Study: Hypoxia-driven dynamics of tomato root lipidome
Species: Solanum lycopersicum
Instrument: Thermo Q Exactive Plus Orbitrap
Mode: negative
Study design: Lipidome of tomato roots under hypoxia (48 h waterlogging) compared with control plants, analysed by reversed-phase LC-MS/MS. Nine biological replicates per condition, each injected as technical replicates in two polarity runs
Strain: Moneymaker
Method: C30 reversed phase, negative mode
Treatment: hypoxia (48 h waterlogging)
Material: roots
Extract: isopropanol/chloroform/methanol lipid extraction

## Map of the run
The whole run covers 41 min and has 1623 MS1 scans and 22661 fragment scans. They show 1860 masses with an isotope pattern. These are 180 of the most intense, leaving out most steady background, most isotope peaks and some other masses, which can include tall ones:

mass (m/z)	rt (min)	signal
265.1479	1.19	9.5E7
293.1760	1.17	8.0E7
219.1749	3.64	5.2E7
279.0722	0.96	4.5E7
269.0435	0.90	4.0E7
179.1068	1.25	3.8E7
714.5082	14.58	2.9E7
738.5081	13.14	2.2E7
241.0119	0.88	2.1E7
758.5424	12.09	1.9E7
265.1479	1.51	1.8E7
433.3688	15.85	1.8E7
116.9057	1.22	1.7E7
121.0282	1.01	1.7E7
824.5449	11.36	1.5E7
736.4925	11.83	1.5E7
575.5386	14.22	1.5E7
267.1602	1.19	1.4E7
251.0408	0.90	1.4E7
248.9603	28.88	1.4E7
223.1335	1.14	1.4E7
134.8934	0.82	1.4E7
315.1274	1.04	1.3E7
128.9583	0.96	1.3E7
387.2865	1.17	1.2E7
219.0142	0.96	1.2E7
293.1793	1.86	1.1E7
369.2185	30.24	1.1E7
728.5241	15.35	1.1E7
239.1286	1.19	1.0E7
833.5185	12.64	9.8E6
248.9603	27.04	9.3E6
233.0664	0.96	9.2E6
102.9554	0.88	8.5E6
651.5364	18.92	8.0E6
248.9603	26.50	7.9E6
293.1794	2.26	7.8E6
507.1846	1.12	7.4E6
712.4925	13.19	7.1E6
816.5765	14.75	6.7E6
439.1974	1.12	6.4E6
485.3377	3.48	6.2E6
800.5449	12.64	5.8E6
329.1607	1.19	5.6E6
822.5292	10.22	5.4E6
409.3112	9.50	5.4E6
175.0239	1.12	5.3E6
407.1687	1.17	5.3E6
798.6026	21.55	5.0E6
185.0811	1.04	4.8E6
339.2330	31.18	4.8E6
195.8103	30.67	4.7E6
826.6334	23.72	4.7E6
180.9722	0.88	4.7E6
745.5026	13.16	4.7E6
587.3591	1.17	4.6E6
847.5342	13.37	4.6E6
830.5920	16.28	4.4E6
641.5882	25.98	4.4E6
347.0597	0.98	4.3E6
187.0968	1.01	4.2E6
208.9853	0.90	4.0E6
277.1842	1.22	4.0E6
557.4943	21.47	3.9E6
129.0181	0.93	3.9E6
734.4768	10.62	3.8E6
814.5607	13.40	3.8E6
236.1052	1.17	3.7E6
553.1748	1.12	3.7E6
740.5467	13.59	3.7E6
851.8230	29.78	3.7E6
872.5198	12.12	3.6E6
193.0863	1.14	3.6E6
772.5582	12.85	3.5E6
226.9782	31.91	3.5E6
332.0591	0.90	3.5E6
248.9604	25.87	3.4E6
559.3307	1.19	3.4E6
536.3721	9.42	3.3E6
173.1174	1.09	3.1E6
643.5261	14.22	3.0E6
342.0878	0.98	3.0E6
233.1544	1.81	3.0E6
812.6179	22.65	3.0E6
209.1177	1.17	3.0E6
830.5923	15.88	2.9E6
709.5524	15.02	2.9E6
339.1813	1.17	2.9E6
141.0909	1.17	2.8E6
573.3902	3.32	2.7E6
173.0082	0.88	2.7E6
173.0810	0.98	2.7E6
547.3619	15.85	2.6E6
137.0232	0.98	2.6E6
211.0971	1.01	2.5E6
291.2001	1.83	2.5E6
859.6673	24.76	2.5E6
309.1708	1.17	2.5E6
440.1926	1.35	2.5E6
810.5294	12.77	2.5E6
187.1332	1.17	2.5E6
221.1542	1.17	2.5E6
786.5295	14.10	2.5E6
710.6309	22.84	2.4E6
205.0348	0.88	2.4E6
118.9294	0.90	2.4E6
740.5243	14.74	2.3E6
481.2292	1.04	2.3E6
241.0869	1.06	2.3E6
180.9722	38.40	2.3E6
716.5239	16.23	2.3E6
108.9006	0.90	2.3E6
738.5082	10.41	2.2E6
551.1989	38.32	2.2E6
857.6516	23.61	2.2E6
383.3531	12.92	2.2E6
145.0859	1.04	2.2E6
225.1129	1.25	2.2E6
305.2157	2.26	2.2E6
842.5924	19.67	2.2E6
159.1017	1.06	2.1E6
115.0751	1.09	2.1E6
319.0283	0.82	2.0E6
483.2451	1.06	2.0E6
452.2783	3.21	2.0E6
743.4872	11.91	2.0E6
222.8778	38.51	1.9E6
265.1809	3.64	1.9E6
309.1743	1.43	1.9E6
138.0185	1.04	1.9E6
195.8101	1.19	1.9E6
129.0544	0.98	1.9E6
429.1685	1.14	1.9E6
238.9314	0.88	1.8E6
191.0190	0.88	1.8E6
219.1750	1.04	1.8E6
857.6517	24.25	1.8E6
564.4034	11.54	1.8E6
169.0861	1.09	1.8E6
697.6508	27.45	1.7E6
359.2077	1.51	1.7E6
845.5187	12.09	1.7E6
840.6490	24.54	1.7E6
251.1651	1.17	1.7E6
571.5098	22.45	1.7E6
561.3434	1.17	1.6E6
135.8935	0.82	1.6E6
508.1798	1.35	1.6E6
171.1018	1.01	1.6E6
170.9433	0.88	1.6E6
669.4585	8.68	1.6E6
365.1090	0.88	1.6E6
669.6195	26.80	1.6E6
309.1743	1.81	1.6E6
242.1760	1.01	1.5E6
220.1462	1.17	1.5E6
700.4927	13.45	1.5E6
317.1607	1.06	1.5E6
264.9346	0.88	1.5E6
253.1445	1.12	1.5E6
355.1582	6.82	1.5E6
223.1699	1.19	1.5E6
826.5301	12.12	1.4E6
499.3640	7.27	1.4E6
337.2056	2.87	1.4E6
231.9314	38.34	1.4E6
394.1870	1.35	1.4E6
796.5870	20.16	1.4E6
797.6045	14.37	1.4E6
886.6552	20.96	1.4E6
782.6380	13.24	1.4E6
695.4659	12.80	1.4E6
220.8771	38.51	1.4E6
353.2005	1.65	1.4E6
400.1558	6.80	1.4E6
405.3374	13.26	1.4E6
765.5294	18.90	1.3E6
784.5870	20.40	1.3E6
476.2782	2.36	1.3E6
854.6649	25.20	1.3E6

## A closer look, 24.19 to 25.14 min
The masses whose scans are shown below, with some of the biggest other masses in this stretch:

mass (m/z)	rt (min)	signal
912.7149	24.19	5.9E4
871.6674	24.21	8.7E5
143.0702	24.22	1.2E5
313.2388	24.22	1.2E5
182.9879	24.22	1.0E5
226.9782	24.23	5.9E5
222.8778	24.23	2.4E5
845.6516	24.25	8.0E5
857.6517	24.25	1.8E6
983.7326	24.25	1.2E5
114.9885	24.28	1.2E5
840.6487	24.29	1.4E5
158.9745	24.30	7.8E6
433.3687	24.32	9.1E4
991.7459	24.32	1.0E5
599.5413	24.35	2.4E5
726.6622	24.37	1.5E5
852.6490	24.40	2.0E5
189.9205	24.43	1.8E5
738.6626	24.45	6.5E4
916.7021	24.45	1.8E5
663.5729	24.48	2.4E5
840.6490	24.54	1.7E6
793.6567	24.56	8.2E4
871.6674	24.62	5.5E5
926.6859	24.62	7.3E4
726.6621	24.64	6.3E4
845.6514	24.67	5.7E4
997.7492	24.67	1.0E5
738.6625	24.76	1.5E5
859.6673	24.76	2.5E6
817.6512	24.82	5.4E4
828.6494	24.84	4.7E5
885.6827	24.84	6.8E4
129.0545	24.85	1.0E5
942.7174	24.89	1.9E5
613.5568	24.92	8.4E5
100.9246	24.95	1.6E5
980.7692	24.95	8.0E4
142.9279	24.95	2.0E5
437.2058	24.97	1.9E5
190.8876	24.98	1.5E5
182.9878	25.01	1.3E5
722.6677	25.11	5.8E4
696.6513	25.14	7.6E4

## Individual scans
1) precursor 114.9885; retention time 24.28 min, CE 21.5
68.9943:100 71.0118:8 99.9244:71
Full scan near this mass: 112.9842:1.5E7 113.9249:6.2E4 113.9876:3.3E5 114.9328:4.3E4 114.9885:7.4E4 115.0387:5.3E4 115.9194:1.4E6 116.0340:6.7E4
Reads as inorganic or metal-containing ion. A better scan would help confirm this. The spectrum may be mixed.

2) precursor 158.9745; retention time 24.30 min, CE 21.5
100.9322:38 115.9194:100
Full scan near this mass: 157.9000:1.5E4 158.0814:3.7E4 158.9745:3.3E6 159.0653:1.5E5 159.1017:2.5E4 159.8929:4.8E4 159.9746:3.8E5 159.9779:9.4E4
Reads as inorganic or metal-containing ion.

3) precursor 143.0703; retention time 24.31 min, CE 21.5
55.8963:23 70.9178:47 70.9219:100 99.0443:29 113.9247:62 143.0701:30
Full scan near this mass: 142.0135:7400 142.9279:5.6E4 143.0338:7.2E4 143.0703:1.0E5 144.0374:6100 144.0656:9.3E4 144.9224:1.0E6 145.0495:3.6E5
Reads as inorganic or metal-containing ion. A better scan would help confirm this. The spectrum may be mixed.

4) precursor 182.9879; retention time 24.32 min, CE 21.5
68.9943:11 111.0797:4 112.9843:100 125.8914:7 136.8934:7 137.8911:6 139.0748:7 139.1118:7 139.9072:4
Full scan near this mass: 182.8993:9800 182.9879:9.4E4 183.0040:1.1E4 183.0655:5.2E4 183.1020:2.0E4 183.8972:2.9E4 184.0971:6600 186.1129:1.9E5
Reads as inorganic or metal-containing ion. The spectrum may be mixed.

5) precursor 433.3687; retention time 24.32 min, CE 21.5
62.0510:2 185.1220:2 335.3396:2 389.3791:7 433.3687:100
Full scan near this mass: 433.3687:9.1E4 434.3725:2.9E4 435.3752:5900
Neutral losses: CO2 to 389.3791. Ion C28H49O3-, likely [M-H]- of C28H50O3; structure open.

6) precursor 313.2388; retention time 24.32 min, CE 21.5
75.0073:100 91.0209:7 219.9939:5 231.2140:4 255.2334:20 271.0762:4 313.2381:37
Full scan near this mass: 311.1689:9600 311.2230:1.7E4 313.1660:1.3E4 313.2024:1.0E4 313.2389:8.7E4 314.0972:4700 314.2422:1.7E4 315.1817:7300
Ion C18H33O4-, likely [M-H]- of C18H34O4; structure open.

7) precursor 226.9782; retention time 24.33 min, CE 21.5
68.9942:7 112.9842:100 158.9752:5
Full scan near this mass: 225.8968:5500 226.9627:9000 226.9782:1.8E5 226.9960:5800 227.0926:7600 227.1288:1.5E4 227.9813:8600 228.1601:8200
Reads as inorganic or metal-containing ion. A better scan would help confirm this.

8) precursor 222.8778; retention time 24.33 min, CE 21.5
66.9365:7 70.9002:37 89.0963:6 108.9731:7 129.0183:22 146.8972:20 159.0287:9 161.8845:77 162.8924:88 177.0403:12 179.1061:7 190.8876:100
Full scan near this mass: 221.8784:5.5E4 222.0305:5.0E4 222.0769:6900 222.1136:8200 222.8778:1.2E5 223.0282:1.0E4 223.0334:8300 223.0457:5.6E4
Reads as inorganic or metal-containing ion.

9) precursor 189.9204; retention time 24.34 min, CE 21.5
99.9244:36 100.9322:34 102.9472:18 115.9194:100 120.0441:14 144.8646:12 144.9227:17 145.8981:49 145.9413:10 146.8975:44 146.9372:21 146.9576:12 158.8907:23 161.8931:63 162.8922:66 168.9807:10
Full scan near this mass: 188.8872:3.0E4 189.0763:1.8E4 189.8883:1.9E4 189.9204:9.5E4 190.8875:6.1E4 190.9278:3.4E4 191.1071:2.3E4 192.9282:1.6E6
Reads as inorganic or metal-containing ion.

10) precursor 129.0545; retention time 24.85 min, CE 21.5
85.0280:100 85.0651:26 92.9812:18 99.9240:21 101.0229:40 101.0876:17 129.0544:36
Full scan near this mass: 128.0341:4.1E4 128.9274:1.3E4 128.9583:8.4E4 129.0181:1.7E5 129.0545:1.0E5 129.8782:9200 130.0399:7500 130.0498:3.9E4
Neutral losses: C2H4 to 101.0229. The spectrum may be mixed.

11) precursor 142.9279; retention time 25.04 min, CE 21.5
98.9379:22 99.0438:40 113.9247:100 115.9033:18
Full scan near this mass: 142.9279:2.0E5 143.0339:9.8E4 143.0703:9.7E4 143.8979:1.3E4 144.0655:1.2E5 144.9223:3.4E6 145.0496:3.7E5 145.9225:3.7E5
Reads as inorganic or metal-containing ion. The spectrum may be mixed.

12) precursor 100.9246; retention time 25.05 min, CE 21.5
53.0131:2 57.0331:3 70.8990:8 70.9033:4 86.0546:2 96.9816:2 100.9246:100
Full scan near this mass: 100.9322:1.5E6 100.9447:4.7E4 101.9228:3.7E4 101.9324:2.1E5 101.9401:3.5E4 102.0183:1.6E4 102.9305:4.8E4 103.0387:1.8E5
Reads as inorganic or metal-containing ion. A better scan would help confirm this. The spectrum may be mixed.

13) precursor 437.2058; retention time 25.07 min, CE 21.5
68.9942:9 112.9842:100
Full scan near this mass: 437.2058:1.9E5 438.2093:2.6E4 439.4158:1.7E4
Best ion formula, uncertain: C23H30N2NaO5-. This ion alone may not settle the call.

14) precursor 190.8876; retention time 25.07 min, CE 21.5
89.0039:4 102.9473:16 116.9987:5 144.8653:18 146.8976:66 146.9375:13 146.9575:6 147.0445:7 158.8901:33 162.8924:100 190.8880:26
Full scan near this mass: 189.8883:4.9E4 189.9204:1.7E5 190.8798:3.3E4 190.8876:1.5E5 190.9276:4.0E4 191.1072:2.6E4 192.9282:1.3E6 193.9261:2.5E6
Reads as inorganic or metal-containing ion. The spectrum may be mixed.

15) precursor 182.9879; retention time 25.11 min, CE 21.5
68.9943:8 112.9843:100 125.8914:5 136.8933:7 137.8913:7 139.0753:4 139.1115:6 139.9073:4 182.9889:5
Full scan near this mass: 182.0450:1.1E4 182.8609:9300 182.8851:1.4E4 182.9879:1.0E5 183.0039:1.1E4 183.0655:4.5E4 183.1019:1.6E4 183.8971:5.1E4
Reads as inorganic or metal-containing ion.

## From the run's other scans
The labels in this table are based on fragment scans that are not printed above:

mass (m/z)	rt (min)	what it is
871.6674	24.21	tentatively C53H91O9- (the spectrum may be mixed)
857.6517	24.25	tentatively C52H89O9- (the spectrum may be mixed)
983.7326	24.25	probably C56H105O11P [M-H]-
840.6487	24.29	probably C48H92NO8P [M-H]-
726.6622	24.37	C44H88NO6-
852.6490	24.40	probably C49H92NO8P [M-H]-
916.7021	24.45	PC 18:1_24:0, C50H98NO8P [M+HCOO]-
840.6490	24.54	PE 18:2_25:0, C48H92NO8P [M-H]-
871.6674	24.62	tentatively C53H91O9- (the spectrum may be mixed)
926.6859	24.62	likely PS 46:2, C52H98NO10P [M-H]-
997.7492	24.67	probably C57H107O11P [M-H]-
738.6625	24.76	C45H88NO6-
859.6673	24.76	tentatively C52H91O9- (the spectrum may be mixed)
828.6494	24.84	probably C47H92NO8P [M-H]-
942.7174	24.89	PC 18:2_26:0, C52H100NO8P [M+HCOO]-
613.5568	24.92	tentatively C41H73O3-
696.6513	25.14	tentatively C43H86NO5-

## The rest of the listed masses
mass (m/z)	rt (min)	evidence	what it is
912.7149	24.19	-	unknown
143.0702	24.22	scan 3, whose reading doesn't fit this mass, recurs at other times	unknown (perhaps background, or a peak's tail)
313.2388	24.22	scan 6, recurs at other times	probably C18H34O4 [M-H]- (perhaps background, or a peak's tail)
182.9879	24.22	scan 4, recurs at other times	probably an inorganic or metal-containing ion (perhaps background, or a peak's tail)
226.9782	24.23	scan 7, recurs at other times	probably an inorganic or metal-containing ion (perhaps background, or a peak's tail)
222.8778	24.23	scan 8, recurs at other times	probably an inorganic or metal-containing ion (perhaps background, or a peak's tail)
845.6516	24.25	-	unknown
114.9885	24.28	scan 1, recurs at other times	probably an inorganic or metal-containing ion (perhaps background, or a peak's tail)
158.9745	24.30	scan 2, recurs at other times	probably an inorganic or metal-containing ion (perhaps background, or a peak's tail)
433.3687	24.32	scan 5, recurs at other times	probably C28H50O3 [M-H]- (perhaps background, or a peak's tail)
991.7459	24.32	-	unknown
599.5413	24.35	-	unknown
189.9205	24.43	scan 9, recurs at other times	probably an inorganic or metal-containing ion (perhaps background, or a peak's tail)
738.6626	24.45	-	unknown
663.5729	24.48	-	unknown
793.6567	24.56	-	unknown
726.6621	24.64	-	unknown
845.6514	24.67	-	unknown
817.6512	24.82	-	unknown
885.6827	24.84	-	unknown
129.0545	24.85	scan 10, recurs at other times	unknown (perhaps background, or a peak's tail)
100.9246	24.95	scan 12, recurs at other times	probably an inorganic or metal-containing ion (perhaps background, or a peak's tail)
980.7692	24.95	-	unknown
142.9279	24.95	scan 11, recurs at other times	probably an inorganic or metal-containing ion (perhaps background, or a peak's tail)
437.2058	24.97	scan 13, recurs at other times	tentatively C23H30N2NaO5- (perhaps background, or a peak's tail)
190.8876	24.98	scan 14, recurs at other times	probably an inorganic or metal-containing ion (perhaps background, or a peak's tail)
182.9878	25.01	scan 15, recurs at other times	probably an inorganic or metal-containing ion (perhaps background, or a peak's tail)
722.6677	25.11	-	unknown